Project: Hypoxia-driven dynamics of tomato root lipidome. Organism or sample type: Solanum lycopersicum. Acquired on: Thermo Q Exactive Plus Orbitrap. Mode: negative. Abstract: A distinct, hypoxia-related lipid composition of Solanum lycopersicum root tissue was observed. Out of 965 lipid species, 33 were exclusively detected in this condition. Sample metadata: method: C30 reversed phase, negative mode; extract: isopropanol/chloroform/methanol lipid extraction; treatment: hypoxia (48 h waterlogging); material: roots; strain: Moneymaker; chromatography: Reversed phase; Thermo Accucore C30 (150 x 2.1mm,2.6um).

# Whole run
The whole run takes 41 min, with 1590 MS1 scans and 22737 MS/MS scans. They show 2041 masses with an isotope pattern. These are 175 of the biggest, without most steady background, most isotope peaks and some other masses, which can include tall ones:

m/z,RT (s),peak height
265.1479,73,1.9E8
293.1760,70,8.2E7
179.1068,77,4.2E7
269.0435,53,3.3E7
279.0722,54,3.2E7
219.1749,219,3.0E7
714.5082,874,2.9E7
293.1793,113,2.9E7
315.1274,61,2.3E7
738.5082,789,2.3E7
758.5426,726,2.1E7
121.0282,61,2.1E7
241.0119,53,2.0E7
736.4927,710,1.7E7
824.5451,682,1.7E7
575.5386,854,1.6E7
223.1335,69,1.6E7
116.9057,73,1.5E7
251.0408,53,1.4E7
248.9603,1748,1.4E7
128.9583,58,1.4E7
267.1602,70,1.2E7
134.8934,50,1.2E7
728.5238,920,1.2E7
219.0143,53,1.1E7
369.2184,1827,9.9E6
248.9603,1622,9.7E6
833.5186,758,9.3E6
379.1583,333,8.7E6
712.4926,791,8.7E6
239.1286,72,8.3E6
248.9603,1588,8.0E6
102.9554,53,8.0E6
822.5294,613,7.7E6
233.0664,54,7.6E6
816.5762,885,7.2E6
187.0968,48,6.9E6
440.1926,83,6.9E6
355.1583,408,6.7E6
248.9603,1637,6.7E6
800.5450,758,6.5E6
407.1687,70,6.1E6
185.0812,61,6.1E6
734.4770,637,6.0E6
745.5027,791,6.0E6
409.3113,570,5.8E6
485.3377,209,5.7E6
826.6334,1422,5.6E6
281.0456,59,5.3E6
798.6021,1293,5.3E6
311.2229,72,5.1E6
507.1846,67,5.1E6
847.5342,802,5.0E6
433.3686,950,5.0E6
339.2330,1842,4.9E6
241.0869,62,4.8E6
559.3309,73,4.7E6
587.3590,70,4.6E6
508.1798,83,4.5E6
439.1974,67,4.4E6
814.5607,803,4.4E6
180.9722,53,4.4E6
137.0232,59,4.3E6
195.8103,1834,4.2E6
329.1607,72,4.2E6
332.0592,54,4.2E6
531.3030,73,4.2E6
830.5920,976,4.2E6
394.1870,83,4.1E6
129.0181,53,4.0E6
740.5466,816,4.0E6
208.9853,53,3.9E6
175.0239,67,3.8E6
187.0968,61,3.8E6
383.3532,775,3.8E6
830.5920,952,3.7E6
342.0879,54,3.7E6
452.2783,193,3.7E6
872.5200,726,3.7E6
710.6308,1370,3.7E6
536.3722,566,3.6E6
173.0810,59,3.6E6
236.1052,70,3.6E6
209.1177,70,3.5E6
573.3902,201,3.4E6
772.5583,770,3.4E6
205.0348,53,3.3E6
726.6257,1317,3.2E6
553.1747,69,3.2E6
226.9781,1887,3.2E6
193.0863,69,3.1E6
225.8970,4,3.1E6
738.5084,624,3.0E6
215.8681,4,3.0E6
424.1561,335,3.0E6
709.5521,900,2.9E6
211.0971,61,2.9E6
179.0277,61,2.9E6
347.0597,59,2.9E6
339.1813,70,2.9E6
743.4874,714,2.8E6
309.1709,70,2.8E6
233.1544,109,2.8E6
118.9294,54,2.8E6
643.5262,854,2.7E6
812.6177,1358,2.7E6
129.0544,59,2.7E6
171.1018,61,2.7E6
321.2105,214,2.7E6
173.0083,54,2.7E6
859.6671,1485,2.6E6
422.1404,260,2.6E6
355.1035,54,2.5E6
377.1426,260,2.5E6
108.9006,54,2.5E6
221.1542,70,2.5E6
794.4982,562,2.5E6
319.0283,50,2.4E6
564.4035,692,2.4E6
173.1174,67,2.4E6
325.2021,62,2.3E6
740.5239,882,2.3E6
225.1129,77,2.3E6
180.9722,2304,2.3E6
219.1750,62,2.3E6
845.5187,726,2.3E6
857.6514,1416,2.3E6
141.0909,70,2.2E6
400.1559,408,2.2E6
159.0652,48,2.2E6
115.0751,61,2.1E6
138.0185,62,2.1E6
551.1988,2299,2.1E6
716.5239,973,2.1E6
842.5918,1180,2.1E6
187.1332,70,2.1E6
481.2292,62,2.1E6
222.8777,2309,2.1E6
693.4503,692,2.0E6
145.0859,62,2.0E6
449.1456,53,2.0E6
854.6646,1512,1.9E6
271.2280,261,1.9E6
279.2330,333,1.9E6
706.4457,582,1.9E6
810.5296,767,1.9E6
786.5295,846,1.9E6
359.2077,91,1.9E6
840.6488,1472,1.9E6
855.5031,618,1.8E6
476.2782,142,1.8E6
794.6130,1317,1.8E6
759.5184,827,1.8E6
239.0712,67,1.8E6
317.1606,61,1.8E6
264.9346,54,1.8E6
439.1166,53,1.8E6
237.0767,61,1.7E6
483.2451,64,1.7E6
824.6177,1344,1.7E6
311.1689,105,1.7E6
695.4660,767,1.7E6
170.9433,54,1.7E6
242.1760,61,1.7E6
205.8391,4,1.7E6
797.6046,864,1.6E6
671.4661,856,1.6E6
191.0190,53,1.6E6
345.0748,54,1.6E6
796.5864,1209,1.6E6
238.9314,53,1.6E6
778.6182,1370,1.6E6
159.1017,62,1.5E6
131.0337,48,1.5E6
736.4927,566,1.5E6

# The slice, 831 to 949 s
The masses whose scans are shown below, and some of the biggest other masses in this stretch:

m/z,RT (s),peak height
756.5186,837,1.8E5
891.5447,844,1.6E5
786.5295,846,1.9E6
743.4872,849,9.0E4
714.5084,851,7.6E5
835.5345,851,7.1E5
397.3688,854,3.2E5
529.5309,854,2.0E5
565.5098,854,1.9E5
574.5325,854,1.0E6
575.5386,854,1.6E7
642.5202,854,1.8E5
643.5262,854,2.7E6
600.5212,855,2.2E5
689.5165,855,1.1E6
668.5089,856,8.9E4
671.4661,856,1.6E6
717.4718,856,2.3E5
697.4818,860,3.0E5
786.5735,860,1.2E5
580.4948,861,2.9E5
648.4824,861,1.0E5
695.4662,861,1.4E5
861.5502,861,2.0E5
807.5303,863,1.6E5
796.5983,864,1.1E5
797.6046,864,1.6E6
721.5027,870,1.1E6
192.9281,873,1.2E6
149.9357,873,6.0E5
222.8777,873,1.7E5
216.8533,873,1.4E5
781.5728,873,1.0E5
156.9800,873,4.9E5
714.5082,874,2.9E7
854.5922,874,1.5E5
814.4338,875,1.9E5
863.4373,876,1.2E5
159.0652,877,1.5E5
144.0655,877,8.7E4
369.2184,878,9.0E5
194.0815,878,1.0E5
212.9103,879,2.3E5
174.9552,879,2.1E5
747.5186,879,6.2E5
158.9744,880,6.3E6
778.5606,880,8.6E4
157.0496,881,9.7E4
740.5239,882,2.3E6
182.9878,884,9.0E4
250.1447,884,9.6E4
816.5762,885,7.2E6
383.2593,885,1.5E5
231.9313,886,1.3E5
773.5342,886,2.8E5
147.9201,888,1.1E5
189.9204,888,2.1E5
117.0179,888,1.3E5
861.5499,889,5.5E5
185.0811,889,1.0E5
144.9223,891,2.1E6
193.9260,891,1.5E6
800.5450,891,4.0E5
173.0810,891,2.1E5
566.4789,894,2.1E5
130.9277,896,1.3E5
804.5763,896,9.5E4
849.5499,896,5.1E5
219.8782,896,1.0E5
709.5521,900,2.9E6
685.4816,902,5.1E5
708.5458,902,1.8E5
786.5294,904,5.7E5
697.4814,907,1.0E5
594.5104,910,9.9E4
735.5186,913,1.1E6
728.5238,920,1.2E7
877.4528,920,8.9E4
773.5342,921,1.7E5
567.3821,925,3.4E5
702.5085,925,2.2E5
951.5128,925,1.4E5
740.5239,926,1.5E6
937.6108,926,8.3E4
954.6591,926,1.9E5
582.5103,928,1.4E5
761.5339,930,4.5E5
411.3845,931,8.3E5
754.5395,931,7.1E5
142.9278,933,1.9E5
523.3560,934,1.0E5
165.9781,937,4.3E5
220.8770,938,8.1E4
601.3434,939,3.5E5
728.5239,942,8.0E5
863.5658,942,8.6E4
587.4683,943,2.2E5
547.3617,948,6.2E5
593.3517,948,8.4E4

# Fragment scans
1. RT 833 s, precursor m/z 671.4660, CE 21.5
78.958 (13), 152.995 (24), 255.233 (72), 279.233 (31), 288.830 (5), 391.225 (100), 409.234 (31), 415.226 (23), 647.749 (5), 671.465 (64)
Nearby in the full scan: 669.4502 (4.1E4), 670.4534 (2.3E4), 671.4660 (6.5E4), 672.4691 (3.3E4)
Fragments are those of a phosphatidic acid. Mass fits PA 16:0_18:2, C37H69O8P, as [M-H]-.
Peak formulas, by exact mass:
- 671.465: C37H68O8P- (precursor)
- 415.226: C21H36O6P-
- 391.225: C19H36O6P-
- 279.233: C18H31O2-
- 255.233: C16H31O2-
- 152.995: C3H6O5P-

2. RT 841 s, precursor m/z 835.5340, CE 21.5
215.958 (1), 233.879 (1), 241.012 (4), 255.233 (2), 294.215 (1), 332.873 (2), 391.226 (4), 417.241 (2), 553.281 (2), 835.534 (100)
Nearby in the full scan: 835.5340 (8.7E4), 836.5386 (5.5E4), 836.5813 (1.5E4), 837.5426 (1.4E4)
Ion C43H80O13P-, likely [M-H]- of C43H81O13P; structure open. Likely class: Glycerophospholipids.
Peak formulas, by exact mass:
- 835.534: C43H80O13P- (precursor)
- 417.241: C21H38O6P-
- 391.226: C19H36O6P-
- 255.233: C16H31O2-
- 241.012: C6H10O8P-

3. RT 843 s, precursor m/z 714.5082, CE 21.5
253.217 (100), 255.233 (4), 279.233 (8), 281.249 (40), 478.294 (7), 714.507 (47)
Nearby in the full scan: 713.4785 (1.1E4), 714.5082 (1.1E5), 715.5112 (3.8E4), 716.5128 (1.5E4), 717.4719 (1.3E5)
Ion C39H73NO8P-, likely [M-H]- of C39H74NO8P; structure open. Likely class: Glycerophospholipids.
Peak formulas, by exact mass:
- 714.507: C39H73NO8P- (precursor)
- 478.294: C23H45NO7P-
- 281.249: C18H33O2-
- 279.233: C18H31O2-
- 253.217: C16H29O2-

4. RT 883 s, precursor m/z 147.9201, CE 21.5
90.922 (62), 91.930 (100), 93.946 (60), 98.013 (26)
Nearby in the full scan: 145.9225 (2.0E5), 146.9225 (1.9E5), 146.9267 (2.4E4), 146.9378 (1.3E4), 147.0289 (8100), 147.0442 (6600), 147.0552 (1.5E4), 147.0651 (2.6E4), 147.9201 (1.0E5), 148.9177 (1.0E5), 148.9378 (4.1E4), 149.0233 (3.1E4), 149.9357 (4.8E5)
Likely inorganic or metal-containing ion.

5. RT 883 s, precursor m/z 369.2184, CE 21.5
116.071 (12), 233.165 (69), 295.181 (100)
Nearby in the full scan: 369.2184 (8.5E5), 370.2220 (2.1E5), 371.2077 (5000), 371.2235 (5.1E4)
Tentative composition C22H29N2O3-. This scan alone may not settle the call.
Peak formulas, by exact mass:
- 295.181: C19H23N2O- (C3H6O2 lost)
- 233.165: C14H21N2O- (C8H8O2 lost)
- 116.071: C5H10NO2-

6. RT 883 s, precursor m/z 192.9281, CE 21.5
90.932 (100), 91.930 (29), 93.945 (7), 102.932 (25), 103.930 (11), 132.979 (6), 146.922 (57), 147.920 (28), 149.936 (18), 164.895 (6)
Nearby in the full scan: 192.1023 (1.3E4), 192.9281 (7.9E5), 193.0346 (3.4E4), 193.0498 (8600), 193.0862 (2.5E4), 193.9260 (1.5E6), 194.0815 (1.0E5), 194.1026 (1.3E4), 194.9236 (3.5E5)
Likely inorganic or metal-containing ion.

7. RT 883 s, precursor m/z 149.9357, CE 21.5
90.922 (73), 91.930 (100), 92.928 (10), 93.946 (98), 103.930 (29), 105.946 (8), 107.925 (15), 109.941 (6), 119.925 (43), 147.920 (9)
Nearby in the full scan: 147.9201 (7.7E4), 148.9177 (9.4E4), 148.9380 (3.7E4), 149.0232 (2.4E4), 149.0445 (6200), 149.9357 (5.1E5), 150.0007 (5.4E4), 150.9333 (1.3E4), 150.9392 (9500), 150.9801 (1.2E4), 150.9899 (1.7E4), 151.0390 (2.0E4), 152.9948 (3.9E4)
Likely inorganic or metal-containing ion.

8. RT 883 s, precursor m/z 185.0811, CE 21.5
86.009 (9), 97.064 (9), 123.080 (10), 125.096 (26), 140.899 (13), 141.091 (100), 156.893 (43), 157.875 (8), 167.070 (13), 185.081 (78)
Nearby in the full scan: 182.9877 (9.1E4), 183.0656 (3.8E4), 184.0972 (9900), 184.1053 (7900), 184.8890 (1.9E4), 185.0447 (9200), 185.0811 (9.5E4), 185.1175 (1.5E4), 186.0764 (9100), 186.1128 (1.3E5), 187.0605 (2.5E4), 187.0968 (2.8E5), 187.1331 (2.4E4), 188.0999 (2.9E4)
Losses from the precursor: H2O to 167.070, CO2 to 141.091. No confident formula. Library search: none.

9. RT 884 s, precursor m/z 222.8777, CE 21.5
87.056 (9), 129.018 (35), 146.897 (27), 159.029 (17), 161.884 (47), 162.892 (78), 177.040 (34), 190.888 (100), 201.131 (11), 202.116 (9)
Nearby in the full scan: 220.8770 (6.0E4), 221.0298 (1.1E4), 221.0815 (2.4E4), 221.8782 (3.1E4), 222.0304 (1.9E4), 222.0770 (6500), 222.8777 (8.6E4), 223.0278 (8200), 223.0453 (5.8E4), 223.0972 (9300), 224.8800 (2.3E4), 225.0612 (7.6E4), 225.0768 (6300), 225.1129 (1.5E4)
Likely inorganic or metal-containing ion.

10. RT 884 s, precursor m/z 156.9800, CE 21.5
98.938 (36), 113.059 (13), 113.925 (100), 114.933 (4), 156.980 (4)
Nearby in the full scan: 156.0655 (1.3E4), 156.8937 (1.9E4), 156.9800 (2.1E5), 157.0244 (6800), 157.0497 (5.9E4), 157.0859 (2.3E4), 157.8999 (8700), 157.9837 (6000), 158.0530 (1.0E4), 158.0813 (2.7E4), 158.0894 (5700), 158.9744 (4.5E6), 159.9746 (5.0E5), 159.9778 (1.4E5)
Likely inorganic or metal-containing ion.

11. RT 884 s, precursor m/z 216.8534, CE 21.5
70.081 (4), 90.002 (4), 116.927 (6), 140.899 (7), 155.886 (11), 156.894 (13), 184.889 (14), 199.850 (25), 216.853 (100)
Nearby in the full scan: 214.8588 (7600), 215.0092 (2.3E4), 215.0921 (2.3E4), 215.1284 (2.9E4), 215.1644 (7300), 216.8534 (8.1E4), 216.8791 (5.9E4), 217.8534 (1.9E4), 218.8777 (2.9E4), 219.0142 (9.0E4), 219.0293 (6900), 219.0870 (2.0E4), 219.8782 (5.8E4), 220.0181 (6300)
Likely inorganic or metal-containing ion.

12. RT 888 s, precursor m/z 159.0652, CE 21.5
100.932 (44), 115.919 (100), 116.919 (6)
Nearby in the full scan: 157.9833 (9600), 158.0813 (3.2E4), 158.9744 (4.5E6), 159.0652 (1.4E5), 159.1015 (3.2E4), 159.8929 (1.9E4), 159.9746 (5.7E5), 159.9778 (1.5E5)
Likely inorganic or metal-containing ion. The spectrum may be mixed.

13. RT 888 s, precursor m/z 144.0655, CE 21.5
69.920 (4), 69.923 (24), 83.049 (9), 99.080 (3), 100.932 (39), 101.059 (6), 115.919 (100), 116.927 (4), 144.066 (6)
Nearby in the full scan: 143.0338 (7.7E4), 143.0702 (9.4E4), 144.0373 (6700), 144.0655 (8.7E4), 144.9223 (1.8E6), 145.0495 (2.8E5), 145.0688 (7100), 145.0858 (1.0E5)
Likely inorganic or metal-containing ion.

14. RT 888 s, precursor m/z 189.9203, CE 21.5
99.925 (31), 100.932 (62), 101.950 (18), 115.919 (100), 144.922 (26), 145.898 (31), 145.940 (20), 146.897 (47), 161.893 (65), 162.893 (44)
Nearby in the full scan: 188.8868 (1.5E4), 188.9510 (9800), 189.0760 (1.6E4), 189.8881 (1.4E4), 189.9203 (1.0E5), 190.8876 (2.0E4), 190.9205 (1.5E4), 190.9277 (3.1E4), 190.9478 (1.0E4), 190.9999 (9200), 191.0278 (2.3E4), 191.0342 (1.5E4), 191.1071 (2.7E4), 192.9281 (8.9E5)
Likely inorganic or metal-containing ion.

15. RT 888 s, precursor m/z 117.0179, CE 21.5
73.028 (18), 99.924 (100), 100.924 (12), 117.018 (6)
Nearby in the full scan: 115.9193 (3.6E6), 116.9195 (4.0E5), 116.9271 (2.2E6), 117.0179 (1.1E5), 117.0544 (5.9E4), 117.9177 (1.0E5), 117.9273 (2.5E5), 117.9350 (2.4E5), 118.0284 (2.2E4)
Likely inorganic or metal-containing ion. The spectrum may be mixed.

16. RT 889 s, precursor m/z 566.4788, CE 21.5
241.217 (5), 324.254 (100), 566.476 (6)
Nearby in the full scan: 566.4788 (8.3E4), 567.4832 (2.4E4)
Ion C34H64NO5-, likely [M-H]- of C34H65NO5; structure open. Likely class: Carboxylic acids and derivatives.
Peak formulas, by exact mass:
- 566.476: C34H64NO5- (precursor)
- 324.254: C19H34NO3-
- 241.217: C15H29O2-
Ranked candidates for C34H65NO5 [M-H]-:
- CC(C)CCCCCCCCCCCC(=O)OC(CCCCCCCCCCCC(C)C)CC(=O)NCC(=O)O 0.46
- NAGly 15:0/17:0, CCCCCCCCCCCCCCC(=O)OC(CCCCCCCC)CCCCCCCC(=O)NCC(=O)O 0.08
- none of these 0.46

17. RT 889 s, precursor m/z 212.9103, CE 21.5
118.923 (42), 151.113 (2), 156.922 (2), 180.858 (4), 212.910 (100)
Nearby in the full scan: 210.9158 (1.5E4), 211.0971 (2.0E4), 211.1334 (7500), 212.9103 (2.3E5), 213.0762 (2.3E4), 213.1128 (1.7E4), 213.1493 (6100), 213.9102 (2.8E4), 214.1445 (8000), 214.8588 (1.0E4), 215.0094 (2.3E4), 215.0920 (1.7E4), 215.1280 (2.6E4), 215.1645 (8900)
Likely inorganic or metal-containing ion. This scan alone may not settle the call.

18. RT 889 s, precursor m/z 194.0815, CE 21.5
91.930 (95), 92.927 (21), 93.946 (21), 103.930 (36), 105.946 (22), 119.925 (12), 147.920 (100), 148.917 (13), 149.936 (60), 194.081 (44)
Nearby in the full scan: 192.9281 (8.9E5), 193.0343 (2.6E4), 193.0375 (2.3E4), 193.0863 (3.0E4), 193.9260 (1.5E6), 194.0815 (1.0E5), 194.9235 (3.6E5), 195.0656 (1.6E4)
Likely inorganic or metal-containing ion. The spectrum may be mixed.

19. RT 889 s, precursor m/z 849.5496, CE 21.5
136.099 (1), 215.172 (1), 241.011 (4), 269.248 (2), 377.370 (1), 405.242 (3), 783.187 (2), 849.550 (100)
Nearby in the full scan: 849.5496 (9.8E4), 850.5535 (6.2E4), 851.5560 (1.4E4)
Ion C44H82O13P-, likely [M-H]- of C44H83O13P; structure open. Likely class: Glycerophospholipids.
Peak formulas, by exact mass:
- 849.550: C44H82O13P- (precursor)
- 405.242: C20H38O6P-
- 269.248: C17H33O2-
- 241.011: C6H10O8P-

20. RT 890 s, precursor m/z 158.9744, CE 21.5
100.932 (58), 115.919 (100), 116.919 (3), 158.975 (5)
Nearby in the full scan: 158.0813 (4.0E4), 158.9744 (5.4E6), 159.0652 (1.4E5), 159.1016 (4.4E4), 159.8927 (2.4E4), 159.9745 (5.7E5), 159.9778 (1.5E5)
Likely inorganic or metal-containing ion.

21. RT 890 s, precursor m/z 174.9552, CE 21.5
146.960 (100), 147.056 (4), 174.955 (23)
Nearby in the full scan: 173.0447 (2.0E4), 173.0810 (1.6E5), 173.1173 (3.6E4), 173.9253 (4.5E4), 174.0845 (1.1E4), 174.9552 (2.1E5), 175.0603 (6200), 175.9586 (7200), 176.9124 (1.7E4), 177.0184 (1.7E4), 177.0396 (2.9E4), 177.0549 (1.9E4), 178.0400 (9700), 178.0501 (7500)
Likely inorganic or metal-containing ion.

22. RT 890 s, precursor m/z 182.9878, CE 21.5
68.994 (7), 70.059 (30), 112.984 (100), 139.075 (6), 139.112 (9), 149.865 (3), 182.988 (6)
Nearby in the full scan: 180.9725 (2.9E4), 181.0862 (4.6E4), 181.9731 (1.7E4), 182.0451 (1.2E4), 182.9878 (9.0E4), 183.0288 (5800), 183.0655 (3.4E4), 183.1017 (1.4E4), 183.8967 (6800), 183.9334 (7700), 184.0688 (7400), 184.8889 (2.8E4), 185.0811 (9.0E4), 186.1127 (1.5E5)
Likely inorganic or metal-containing ion. This scan alone may not settle the call.

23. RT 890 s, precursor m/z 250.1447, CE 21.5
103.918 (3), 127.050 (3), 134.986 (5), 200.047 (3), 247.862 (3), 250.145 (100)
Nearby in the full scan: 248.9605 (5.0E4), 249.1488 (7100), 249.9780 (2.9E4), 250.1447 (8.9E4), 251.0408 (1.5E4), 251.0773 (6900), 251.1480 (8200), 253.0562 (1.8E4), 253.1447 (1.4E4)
Likely inorganic or metal-containing ion. This scan alone may not settle the call.

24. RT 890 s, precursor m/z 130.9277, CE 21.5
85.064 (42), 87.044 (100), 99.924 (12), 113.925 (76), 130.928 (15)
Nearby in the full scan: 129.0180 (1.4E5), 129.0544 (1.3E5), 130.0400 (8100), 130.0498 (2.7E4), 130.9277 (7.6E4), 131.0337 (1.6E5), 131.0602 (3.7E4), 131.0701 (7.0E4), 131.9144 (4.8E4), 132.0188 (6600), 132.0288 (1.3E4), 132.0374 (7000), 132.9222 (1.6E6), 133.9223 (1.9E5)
Likely inorganic or metal-containing ion. This scan alone may not settle the call. The spectrum may be mixed.

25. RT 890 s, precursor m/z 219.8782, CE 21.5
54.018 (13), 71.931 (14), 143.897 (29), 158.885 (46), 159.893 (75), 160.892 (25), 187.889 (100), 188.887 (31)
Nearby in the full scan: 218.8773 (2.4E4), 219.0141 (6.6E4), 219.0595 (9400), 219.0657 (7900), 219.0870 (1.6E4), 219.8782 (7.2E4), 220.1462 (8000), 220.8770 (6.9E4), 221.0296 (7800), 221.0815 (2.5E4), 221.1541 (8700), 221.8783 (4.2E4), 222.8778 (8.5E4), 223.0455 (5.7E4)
Likely inorganic or metal-containing ion.

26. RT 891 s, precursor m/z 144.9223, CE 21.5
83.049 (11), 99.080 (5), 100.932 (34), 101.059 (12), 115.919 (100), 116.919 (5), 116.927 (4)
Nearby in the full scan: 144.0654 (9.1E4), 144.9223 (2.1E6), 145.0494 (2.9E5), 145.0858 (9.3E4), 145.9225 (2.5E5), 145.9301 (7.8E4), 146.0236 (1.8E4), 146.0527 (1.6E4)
Likely inorganic or metal-containing ion.

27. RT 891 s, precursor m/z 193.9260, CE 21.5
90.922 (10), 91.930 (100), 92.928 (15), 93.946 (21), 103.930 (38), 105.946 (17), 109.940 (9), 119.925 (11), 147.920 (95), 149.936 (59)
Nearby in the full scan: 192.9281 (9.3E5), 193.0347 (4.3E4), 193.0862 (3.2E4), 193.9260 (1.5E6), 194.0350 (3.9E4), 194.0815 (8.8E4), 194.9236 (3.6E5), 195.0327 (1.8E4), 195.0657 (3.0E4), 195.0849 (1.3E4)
Likely inorganic or metal-containing ion.

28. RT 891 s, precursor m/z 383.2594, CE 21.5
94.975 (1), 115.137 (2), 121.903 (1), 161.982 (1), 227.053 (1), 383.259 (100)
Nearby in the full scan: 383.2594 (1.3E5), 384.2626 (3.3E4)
Tentative composition C25H35O3-.

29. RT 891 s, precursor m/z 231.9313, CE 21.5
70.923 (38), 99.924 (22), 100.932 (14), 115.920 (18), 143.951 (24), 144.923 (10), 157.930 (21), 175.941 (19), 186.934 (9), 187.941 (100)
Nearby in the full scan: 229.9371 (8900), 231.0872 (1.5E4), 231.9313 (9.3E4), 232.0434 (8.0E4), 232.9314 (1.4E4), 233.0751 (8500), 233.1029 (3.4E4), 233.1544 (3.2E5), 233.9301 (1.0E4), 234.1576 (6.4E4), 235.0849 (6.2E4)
Likely inorganic or metal-containing ion.

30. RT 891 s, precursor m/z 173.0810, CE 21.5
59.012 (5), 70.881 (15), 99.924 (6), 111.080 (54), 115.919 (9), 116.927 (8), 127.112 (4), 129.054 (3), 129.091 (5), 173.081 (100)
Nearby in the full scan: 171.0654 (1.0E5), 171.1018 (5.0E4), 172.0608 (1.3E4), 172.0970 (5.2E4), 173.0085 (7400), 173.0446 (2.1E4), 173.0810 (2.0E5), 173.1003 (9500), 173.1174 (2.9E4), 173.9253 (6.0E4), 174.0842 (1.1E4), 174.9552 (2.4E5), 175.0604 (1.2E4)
Likely inorganic or metal-containing ion. This scan alone may not settle the call.

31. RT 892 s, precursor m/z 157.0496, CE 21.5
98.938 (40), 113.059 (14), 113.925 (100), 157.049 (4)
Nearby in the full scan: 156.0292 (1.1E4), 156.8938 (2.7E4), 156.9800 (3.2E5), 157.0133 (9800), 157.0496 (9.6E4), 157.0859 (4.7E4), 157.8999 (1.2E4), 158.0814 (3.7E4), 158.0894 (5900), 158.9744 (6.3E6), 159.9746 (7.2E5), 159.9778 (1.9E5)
Likely inorganic or metal-containing ion. The spectrum may be mixed.

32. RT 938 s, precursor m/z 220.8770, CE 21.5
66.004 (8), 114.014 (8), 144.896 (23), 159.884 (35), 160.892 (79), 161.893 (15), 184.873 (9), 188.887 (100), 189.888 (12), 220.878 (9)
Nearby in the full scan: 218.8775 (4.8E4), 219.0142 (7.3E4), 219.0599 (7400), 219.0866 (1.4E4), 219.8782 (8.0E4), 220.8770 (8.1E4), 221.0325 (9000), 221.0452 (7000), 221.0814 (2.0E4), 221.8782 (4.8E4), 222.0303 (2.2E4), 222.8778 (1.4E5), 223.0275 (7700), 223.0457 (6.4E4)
Likely inorganic or metal-containing ion.

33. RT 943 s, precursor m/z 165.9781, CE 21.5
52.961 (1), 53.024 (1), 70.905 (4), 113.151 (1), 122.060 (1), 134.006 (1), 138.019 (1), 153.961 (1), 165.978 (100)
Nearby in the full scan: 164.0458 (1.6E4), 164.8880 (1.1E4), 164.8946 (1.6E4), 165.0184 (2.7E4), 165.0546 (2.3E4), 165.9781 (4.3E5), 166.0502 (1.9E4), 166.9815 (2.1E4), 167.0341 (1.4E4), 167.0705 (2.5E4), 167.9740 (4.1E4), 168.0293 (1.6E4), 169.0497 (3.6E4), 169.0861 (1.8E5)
Likely inorganic or metal-containing ion. This scan alone may not settle the call.

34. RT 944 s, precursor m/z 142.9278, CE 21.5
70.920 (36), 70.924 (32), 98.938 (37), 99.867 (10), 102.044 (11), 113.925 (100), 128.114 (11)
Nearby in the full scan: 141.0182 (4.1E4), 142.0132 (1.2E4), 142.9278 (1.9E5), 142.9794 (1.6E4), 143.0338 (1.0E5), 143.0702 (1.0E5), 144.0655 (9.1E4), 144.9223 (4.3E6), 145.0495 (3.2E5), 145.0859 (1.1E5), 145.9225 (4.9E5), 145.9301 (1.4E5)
Likely inorganic or metal-containing ion. The spectrum may be mixed.

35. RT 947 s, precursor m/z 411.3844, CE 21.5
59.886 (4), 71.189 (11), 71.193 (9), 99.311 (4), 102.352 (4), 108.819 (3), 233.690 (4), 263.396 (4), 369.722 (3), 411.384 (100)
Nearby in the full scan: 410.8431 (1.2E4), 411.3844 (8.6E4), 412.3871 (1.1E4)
Tentative composition C26H51O3-. This scan alone may not settle the call.

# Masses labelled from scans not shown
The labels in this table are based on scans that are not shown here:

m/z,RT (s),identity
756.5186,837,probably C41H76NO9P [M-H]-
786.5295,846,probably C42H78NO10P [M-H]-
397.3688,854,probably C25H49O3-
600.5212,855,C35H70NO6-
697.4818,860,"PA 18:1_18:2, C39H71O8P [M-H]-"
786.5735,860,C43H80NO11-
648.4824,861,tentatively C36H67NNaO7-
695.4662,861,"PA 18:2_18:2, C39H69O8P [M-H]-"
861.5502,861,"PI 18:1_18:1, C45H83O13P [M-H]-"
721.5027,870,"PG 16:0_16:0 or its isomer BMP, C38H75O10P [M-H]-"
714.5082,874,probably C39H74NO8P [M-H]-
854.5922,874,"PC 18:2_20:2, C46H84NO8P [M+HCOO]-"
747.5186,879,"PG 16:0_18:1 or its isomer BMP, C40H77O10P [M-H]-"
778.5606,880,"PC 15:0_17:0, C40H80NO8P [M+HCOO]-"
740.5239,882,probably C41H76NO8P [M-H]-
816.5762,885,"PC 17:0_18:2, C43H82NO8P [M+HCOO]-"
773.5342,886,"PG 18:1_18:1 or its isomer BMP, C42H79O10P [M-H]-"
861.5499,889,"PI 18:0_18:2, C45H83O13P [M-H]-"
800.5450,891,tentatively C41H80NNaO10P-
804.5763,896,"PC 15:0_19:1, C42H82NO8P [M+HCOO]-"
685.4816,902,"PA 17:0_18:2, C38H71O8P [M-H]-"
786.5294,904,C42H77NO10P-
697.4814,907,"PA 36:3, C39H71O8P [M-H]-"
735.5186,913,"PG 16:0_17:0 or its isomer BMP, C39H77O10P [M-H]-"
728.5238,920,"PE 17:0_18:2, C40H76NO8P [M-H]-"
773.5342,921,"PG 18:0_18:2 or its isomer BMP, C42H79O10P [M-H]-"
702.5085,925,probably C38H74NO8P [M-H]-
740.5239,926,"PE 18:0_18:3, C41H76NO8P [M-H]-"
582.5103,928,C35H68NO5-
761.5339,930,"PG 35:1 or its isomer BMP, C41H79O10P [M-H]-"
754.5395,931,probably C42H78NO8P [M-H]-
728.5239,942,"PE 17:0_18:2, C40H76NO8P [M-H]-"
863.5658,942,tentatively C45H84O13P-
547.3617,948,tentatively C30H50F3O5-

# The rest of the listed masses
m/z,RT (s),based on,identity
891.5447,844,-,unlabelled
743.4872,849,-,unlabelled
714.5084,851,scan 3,probably C39H74NO8P [M-H]-
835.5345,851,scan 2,probably C43H81O13P [M-H]-
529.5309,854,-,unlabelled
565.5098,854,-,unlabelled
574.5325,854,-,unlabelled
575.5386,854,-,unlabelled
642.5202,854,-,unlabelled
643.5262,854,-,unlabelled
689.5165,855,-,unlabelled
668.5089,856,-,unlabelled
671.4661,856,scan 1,"PA 16:0_18:2, C37H69O8P [M-H]-"
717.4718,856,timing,probably [M+HCOO]- of the molecule that gives 671.4661 (PA 16:0_18:2)
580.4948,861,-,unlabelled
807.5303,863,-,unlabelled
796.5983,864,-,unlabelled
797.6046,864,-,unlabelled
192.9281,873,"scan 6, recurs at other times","probably an inorganic or metal-containing ion (perhaps background, or a peak's tail)"
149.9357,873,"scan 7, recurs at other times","probably an inorganic or metal-containing ion (perhaps background, or a peak's tail)"
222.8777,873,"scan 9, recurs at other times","probably an inorganic or metal-containing ion (perhaps background, or a peak's tail)"
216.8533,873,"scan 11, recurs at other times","probably an inorganic or metal-containing ion (perhaps background, or a peak's tail)"
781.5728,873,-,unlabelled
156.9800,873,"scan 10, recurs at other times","probably an inorganic or metal-containing ion (perhaps background, or a peak's tail)"
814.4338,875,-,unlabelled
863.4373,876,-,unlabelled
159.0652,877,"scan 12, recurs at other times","probably an inorganic or metal-containing ion (perhaps background, or a peak's tail)"
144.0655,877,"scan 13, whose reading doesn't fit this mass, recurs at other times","unlabelled (perhaps background, or a peak's tail)"
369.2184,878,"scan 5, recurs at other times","tentatively C22H29N2O3- (perhaps background, or a peak's tail)"
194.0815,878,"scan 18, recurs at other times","probably an inorganic or metal-containing ion (perhaps background, or a peak's tail)"
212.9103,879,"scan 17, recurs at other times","probably an inorganic or metal-containing ion (perhaps background, or a peak's tail)"
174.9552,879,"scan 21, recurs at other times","probably an inorganic or metal-containing ion (perhaps background, or a peak's tail)"
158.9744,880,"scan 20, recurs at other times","probably an inorganic or metal-containing ion (perhaps background, or a peak's tail)"
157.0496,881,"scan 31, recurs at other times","probably an inorganic or metal-containing ion (perhaps background, or a peak's tail)"
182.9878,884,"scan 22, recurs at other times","probably an inorganic or metal-containing ion (perhaps background, or a peak's tail)"
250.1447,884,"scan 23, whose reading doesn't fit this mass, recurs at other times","unlabelled (perhaps background, or a peak's tail)"
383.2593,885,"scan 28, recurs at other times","tentatively C25H35O3- (perhaps background, or a peak's tail)"
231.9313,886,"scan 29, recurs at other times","probably an inorganic or metal-containing ion (perhaps background, or a peak's tail)"
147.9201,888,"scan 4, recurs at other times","probably an inorganic or metal-containing ion (perhaps background, or a peak's tail)"
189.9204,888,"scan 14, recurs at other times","probably an inorganic or metal-containing ion (perhaps background, or a peak's tail)"
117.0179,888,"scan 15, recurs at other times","probably an inorganic or metal-containing ion (perhaps background, or a peak's tail)"
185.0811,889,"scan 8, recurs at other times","unlabelled (perhaps background, or a peak's tail)"
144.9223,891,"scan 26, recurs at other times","probably an inorganic or metal-containing ion (perhaps background, or a peak's tail)"
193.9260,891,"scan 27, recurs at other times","probably an inorganic or metal-containing ion (perhaps background, or a peak's tail)"
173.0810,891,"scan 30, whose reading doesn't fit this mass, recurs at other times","unlabelled (perhaps background, or a peak's tail)"
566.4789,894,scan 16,probably C34H65NO5 [M-H]-
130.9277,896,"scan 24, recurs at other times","probably an inorganic or metal-containing ion (perhaps background, or a peak's tail)"
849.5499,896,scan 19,probably C44H83O13P [M-H]-
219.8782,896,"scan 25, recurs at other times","probably an inorganic or metal-containing ion (perhaps background, or a peak's tail)"
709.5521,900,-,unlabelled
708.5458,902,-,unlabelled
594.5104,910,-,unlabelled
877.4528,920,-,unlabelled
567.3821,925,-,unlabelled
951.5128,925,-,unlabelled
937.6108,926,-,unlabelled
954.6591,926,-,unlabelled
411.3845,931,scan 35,tentatively C26H51O3-
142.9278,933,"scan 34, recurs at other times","probably an inorganic or metal-containing ion (perhaps background, or a peak's tail)"
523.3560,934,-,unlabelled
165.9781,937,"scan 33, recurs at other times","probably an inorganic or metal-containing ion (perhaps background, or a peak's tail)"
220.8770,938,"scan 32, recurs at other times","probably an inorganic or metal-containing ion (perhaps background, or a peak's tail)"
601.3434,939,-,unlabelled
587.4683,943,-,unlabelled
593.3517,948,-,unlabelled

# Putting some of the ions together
- At 856 s, 2 masses probably come from one molecule, PA 16:0_18:2 (C37H69O8P): 671.4661 [M-H]- and 717.4718 [M+HCOO]-.